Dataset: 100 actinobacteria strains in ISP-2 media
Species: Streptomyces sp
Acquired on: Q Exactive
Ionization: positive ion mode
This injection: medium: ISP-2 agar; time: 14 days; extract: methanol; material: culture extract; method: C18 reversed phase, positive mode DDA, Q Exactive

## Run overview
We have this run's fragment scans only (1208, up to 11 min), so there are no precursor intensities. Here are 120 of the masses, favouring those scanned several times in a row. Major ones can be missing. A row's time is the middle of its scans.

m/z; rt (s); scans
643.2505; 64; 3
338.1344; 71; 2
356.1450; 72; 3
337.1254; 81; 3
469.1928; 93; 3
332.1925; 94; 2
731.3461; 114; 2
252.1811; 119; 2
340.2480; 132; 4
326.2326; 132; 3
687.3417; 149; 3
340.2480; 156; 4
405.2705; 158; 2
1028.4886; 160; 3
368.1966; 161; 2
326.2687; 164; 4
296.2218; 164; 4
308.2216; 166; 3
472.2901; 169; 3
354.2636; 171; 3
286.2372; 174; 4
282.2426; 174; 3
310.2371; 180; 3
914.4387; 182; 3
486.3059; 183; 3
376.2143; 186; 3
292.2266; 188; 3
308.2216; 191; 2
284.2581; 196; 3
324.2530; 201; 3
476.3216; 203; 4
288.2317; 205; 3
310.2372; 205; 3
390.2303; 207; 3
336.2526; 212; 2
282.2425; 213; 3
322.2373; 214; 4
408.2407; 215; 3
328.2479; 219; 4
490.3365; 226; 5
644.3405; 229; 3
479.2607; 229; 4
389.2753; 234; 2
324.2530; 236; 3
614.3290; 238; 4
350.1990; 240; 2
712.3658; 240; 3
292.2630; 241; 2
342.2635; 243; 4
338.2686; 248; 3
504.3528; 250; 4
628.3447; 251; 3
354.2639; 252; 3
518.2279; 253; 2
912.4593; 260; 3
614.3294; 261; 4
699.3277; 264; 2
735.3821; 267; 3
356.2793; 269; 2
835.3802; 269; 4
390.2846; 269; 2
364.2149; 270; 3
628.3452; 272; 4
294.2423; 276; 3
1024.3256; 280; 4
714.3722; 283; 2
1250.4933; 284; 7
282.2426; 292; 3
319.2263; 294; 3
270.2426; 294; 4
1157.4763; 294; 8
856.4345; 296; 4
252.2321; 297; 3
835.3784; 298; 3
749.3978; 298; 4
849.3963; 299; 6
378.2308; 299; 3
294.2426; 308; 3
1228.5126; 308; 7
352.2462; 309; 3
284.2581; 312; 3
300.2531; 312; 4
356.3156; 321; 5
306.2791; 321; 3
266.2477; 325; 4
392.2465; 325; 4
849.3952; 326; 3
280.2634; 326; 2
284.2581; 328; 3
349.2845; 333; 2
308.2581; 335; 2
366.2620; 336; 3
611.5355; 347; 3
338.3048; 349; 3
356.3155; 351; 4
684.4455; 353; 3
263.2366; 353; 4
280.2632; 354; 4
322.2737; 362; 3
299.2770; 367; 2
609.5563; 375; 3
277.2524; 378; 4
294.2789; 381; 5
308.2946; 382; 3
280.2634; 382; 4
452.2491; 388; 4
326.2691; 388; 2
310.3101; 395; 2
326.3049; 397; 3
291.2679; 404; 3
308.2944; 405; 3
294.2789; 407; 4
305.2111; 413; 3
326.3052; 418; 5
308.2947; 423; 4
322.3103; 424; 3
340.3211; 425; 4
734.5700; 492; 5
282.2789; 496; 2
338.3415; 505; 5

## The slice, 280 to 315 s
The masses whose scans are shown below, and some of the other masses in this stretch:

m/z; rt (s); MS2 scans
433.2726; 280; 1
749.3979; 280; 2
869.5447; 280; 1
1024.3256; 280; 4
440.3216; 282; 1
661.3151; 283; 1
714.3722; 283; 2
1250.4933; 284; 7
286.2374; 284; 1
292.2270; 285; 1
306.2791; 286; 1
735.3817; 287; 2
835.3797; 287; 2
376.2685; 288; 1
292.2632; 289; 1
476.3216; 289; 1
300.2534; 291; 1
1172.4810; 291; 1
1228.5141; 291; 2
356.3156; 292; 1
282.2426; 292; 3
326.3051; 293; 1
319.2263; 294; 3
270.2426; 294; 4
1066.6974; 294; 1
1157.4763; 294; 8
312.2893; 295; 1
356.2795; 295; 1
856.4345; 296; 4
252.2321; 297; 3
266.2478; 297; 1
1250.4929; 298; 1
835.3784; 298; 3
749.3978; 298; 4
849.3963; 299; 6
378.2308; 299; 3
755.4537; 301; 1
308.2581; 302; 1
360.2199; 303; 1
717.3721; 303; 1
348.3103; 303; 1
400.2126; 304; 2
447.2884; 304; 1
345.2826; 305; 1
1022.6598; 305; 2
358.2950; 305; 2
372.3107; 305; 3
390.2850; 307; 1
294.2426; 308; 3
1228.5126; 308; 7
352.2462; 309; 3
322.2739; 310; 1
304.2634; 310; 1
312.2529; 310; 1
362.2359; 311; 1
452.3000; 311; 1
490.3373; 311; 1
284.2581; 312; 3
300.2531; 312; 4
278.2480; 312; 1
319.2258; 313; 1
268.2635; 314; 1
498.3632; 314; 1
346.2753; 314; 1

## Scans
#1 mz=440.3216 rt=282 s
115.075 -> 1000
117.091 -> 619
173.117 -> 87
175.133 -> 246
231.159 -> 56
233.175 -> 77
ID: Likely formula C21H42O8 ([M+NH4]+, ion C21H46NO8+). Confidence 0.96. Class: Organooxygen compounds.
Peak formulas, by exact mass: 115.075: C6H11O2+ | 117.091: C6H13O2+ | 173.117: C9H17O3+ | 175.133: C9H19O3+ | 231.159: C12H23O4+ | 233.175: C12H25O4+
Candidates for C21H42O8 [M+NH4]+, with the chance of each: 0.13 CC(O)COC(C)COC(C)COC(C)COC(C)COC(C)COCC1CO1 (in silico) | 0.87 none of these

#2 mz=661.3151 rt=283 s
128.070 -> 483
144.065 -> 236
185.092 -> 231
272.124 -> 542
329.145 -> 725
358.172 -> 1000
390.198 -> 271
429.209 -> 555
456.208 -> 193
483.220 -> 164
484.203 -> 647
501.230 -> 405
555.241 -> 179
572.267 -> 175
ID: Likely formula C26H44N8O12 ([M+H]+, ion C26H45N8O12+). Confidence 0.95.
Peak formulas, by exact mass: 128.070: C6H10NO2+ | 144.065: C6H10NO3+ | 185.092: C8H13N2O3+ | 272.124: C11H18N3O5+ | 484.203: C20H30N5O9+ | 501.230: C20H33N6O9+ | 555.241: C23H35N6O10+ | 572.267: C23H38N7O10+ (loss of C3H7NO2)

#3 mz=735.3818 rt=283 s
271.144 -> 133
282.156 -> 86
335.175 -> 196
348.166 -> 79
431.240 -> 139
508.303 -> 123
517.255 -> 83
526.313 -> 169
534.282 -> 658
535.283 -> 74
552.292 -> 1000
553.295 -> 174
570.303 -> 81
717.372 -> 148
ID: Precursor loses H2O to 717.372. Candidate ion formulas, none certain: C36H55N4O12+, score 0.29. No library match.

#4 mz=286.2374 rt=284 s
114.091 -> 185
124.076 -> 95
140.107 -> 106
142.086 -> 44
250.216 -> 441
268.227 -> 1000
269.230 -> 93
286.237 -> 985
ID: Likely formula C16H31NO3 ([M+H]+, ion C16H32NO3+). Confidence 0.92.
Peak formulas, by exact mass: 114.091: C6H12NO+ | 124.076: C7H10NO+ | 140.107: C8H14NO+ | 142.086: C7H12NO2+ | 250.216: C16H28NO+ (loss of 2 H2O) | 268.227: C16H30NO2+ (loss of H2O) | 286.237: precursor
Candidates for C16H31NO3 [M+H]+, with the chance of each: 0.14 CC1NC(CCCCCCCCCC(=O)O)CCC1O (in silico) | 0.86 none of these

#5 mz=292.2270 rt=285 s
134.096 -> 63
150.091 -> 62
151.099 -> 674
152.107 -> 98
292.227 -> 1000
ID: The ion is C18H30NO2+. Confidence 0.96.
Peak formulas, by exact mass: 134.096: C9H12N+ | 150.091: C9H12NO+ | 151.099: C9H13NO+• | 152.107: C9H14NO+ | 292.227: precursor

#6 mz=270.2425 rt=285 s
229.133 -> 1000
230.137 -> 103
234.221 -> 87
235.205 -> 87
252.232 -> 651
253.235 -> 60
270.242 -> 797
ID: Ion formula probably C16H32NO2+.

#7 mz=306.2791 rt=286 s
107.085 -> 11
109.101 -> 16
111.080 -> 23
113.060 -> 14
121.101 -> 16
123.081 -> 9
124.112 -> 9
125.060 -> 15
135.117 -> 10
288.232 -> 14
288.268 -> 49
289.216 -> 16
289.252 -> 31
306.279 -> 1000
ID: The ion is C20H36NO+. Confidence 0.98.
Peak formulas, by exact mass: 107.085: C8H11+ | 109.101: C8H13+ | 111.080: C7H11O+ | 121.101: C9H13+ | 123.081: C8H11O+ | 124.112: C8H14N+ | 135.117: C10H15+ | 288.268: C20H34N+ (loss of H2O) | 289.252: C20H33O+ (loss of NH3) | 306.279: precursor

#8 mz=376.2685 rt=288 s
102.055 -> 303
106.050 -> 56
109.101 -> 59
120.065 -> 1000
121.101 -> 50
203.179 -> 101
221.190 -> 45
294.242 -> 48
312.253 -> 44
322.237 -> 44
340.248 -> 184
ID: Likely formula C19H37NO6 ([M+H]+, ion C19H38NO6+). Confidence 0.93.
Peak formulas, by exact mass: 102.055: C4H8NO2+ | 106.050: C3H8NO3+ | 109.101: C8H13+ | 120.065: C4H10NO3+ | 121.101: C9H13+ | 203.179: C15H23+ | 294.242: C18H32NO2+ | 312.253: C18H34NO3+ (loss of CH2O2 + H2O) | 322.237: C19H32NO3+ (loss of 3 H2O) | 340.248: C19H34NO4+ (loss of 2 H2O)

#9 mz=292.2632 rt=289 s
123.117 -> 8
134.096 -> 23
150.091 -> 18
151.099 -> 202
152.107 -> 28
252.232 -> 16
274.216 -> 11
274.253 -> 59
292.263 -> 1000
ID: The ion is C19H34NO+. Confidence 0.99.
Peak formulas, by exact mass: 123.117: C9H15+ | 134.096: C9H12N+ | 150.091: C9H12NO+ | 151.099: C9H13NO+• | 152.107: C9H14NO+ | 252.232: C16H30NO+ (loss of C3H4) | 274.253: C19H32N+ (loss of H2O) | 292.263: precursor

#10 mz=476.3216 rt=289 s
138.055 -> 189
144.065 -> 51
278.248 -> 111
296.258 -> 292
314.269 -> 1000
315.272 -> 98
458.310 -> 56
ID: The ion is C24H46NO8+. Confidence 0.96.
Peak formulas, by exact mass: 138.055: C7H8NO2+ | 144.065: C6H10NO3+ | 278.248: C18H32NO+ | 296.258: C18H34NO2+ | 314.269: C18H36NO3+ | 458.310: C24H44NO7+ (loss of H2O)

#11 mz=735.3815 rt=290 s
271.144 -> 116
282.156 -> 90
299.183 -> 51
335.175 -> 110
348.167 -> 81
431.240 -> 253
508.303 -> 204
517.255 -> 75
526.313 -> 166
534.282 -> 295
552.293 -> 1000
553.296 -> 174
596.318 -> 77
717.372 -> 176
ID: Precursor loses H2O to 717.372. Candidate ion formulas, none certain: C36H55N4O12+, score 0.28. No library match.

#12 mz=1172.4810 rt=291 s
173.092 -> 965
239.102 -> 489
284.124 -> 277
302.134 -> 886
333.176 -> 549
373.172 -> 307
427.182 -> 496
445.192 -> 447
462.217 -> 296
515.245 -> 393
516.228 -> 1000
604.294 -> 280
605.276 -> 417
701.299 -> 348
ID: Low-mass fragments fit 173.092 C7H13N2O3+. No confident formula. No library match.

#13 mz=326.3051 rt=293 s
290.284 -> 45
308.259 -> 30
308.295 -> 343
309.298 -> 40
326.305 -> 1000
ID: Likely formula C20H39NO2 ([M+H]+, ion C20H40NO2+). Confidence 0.92.
Peak formulas, by exact mass: 290.284: C20H36N+ (loss of 2 H2O) | 308.295: C20H38NO+ (loss of H2O) | 326.305: precursor

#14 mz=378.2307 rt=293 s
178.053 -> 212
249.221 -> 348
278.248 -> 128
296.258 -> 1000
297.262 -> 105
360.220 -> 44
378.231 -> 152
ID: Ion formula probably C18H36NO5S+. Confidence 0.68.
Peak formulas, by exact mass: 178.053: C6H12NO3S+ | 249.221: C17H29O+ | 278.248: C18H32NO+ | 296.258: C18H34NO2+ (loss of H2O3S) | 360.220: C18H34NO4S+ (loss of H2O) | 378.231: precursor

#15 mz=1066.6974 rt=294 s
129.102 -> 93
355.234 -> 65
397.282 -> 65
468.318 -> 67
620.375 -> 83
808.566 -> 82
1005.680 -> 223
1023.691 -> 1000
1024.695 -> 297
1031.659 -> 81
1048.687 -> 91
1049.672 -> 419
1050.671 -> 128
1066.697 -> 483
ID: Likely formula C50H91N13O12 ([M+H]+, ion C50H92N13O12+). Confidence 0.81.
Peak formulas, by exact mass: 129.102: C6H13N2O+ | 1005.680: C49H89N12O10+ (loss of CH3NO2) | 1023.691: C49H91N12O11+ (loss of HNCO) | 1031.659: C50H87N12O11+ (loss of H2O + NH3) | 1048.687: C50H90N13O11+ (loss of H2O) | 1049.672: C50H89N12O12+ (loss of NH3) | 1050.671: C49H88N13O12+ (loss of CH4) | 1066.697: precursor

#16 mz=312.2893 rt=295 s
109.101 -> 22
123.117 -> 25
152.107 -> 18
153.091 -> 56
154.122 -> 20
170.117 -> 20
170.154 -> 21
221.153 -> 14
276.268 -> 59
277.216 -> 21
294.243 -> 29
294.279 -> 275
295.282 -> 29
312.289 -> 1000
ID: Formula C19H37NO2 ([M+H]+), rings plus double bonds: 2. No structure assigned.
Peak formulas, by exact mass: 109.101: C8H13+ | 123.117: C9H15+ | 152.107: C9H14NO+ | 153.091: C9H13O2+ | 154.122: C9H16NO+ | 170.117: C9H16NO2+ | 170.154: C10H20NO+ | 276.268: C19H34N+ (loss of 2 H2O) | 294.279: C19H36NO+ (loss of H2O) | 312.289: precursor

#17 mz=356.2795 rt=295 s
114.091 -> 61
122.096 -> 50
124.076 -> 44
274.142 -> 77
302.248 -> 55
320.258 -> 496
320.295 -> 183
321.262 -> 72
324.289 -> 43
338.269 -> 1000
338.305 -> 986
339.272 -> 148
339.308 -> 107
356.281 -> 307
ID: Likely formula C20H37NO4 ([M+H]+, ion C20H38NO4+). Confidence 0.79.
Peak formulas, by exact mass: 114.091: C6H12NO+ | 122.096: C8H12N+ | 124.076: C7H10NO+ | 302.248: C20H32NO+ (loss of 3 H2O) | 320.258: C20H34NO2+ (loss of 2 H2O) | 338.269: C20H36NO3+ (loss of H2O) | 356.281: precursor

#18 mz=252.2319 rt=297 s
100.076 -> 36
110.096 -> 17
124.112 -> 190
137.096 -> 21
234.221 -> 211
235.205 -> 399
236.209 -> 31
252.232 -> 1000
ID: The ion is C16H30NO+. Confidence 1.00.
Peak formulas, by exact mass: 100.076: C5H10NO+ | 110.096: C7H12N+ | 124.112: C8H14N+ | 137.096: C9H13O+ | 234.221: C16H28N+ (loss of H2O) | 235.205: C16H27O+ (loss of NH3) | 252.232: precursor

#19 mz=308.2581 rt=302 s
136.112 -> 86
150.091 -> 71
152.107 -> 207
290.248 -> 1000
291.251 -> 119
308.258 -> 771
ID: The ion is C19H34NO2+. Confidence 1.00.
Peak formulas, by exact mass: 136.112: C9H14N+ | 150.091: C9H12NO+ | 152.107: C9H14NO+ | 290.248: C19H32NO+ (loss of H2O) | 308.258: precursor

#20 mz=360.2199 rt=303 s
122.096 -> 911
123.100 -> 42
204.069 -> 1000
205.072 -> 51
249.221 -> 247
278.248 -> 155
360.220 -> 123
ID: Candidate ion formulas, none certain: C18H34NO4S+, score 0.69. If right, neutral C18H33NO4S, [M+H]+. Assuming C18H34NO4S+: assigned ions: 278.248 C18H32NO+, 249.221 C17H29O+, 204.069 C8H14NO3S+, 122.096 C8H12N+. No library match.

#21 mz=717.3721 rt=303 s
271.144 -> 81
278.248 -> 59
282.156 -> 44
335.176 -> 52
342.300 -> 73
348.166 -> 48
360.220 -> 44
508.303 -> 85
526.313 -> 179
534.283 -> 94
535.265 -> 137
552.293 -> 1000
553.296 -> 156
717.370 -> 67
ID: Ion formula probably C37H49N8O7+. Confidence 0.56.
Peak formulas, by exact mass: 271.144: C16H19N2O2+ | 278.248: C18H32NO+ | 335.176: C21H23N2O2+ | 342.300: C20H40NO3+ | 348.166: C16H22N5O4+ | 526.313: C27H40N7O4+ | 717.370: precursor

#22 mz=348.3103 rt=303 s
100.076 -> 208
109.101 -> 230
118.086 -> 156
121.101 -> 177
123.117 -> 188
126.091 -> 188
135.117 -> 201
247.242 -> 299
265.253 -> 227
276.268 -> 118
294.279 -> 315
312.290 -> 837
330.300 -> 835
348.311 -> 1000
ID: Likely formula C19H41NO4 ([M+H]+, ion C19H42NO4+). Confidence 0.97.
Peak formulas, by exact mass: 100.076: C5H10NO+ | 109.101: C8H13+ | 118.086: C5H12NO2+ | 121.101: C9H13+ | 123.117: C9H15+ | 126.091: C7H12NO+ | 135.117: C10H15+ | 247.242: C18H31+ | 265.253: C18H33O+ | 276.268: C19H34N+ | 294.279: C19H36NO+ (loss of 3 H2O) | 312.290: C19H38NO2+ (loss of 2 H2O) | 330.300: C19H40NO3+ (loss of H2O) | 348.311: precursor

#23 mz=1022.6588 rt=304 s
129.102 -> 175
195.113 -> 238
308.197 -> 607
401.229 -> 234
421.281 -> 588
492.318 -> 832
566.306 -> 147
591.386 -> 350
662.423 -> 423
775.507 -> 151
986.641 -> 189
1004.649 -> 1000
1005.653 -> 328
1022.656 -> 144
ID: Precursor loses H2O to 1004.649, 2 H2O to 986.641. No confident formula. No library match.

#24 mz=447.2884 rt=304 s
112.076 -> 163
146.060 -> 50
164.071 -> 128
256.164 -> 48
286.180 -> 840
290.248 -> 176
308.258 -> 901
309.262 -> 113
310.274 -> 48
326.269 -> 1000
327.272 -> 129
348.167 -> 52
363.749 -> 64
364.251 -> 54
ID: Ion formula probably C22H43N2O5S+. Confidence 0.57.
Peak formulas, by exact mass: 112.076: C6H10NO+ | 146.060: C9H8NO+ | 164.071: C9H10NO2+ | 290.248: C19H32NO+ | 308.258: C19H34NO2+ | 310.274: C19H36NO2+ | 326.269: C19H36NO3+ | 364.251: C18H38NO4S+ (loss of C4H5NO)

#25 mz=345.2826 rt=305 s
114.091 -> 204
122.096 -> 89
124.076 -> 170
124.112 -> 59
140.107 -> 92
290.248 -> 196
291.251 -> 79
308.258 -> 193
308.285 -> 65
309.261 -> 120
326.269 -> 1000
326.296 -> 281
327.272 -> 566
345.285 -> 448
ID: Precursor loses H2O to 327.272, 2 H2O to 309.261. Low-mass fragments fit 124.112 C8H14N+, 122.096 C8H12N+. No confident formula. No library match.

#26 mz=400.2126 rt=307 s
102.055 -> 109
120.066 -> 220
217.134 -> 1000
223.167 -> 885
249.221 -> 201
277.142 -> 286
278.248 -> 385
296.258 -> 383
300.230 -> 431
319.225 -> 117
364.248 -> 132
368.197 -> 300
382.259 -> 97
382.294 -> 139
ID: Low-mass fragments fit 120.066 C4H10NO3+, 102.055 C4H8NO2+. No confident formula. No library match.

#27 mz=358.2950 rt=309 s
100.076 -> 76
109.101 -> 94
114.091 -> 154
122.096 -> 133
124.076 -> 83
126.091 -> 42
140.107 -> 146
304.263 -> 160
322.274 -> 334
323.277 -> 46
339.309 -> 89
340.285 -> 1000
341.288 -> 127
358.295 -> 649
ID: The ion is C20H40NO4+. Confidence 1.00.
Peak formulas, by exact mass: 100.076: C5H10NO+ | 109.101: C8H13+ | 114.091: C6H12NO+ | 122.096: C8H12N+ | 124.076: C7H10NO+ | 126.091: C7H12NO+ | 140.107: C8H14NO+ | 304.263: C20H34NO+ (loss of 3 H2O) | 322.274: C20H36NO2+ (loss of 2 H2O) | 340.285: C20H38NO3+ (loss of H2O) | 358.295: precursor

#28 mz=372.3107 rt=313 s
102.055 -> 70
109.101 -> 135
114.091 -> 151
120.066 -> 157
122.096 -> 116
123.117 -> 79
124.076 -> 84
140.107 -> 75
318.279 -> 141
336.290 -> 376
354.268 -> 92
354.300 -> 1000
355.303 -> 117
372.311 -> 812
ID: The ion is C21H42NO4+. Confidence 1.00.
Peak formulas, by exact mass: 102.055: C4H8NO2+ | 109.101: C8H13+ | 114.091: C6H12NO+ | 120.066: C4H10NO3+ | 122.096: C8H12N+ | 123.117: C9H15+ | 124.076: C7H10NO+ | 140.107: C8H14NO+ | 318.279: C21H36NO+ (loss of 3 H2O) | 336.290: C21H38NO2+ (loss of 2 H2O) | 354.300: C21H40NO3+ (loss of H2O) | 372.311: precursor

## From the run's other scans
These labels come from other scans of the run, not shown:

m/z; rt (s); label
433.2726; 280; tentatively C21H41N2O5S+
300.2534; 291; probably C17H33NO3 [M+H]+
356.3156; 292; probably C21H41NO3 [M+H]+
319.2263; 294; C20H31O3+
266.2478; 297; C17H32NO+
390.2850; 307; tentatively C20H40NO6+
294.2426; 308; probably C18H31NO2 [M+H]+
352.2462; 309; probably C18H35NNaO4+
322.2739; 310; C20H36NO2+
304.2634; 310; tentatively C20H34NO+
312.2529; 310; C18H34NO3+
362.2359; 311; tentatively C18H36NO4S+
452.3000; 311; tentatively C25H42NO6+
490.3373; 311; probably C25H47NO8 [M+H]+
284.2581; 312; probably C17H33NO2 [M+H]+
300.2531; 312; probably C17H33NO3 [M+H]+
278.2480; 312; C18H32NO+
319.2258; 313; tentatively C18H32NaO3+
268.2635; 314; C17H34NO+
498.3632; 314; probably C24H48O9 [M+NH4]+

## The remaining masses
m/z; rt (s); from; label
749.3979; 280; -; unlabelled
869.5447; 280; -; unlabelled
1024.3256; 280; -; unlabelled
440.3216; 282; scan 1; probably C21H42O8 [M+NH4]+
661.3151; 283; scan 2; probably C26H44N8O12 [M+H]+
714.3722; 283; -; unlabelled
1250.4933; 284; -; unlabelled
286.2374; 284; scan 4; probably C16H31NO3 [M+H]+
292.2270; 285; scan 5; C18H30NO2+
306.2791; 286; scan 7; C20H36NO+
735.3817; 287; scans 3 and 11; unlabelled
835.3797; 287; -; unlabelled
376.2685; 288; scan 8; probably C19H37NO6 [M+H]+
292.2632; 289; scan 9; C19H34NO+
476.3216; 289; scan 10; C24H46NO8+
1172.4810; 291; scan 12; unlabelled
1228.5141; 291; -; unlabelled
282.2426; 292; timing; probably [M+H-H2O]+ of the molecule that gives 300.2534 (C17H33NO3)
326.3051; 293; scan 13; probably C20H39NO2 [M+H]+
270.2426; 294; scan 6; tentatively C16H32NO2+
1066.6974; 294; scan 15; probably C50H91N13O12 [M+H]+
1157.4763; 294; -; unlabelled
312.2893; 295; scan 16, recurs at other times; probably C19H37NO2 [M+H]+ (perhaps background, or a peak's tail)
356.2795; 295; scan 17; probably C20H37NO4 [M+H]+
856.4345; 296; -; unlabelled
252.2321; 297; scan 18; C16H30NO+
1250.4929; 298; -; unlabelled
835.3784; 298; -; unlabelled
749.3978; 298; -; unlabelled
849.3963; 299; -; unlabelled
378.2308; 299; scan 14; tentatively C18H36NO5S+
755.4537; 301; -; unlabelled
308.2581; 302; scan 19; C19H34NO2+
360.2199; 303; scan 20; unlabelled
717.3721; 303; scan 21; tentatively C37H49N8O7+
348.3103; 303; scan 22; probably C19H41NO4 [M+H]+
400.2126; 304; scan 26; unlabelled
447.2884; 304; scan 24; tentatively C22H43N2O5S+
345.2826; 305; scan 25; unlabelled
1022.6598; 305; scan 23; unlabelled
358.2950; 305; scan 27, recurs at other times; C20H40NO4+ (perhaps background, or a peak's tail)
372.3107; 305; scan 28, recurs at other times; C21H42NO4+ (perhaps background, or a peak's tail)
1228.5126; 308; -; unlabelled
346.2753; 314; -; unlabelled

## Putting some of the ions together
- At 291 s, 2 masses probably come from one molecule, C17H33NO3: 300.2534 [M+H]+ and 282.2426 [M+H-H2O]+.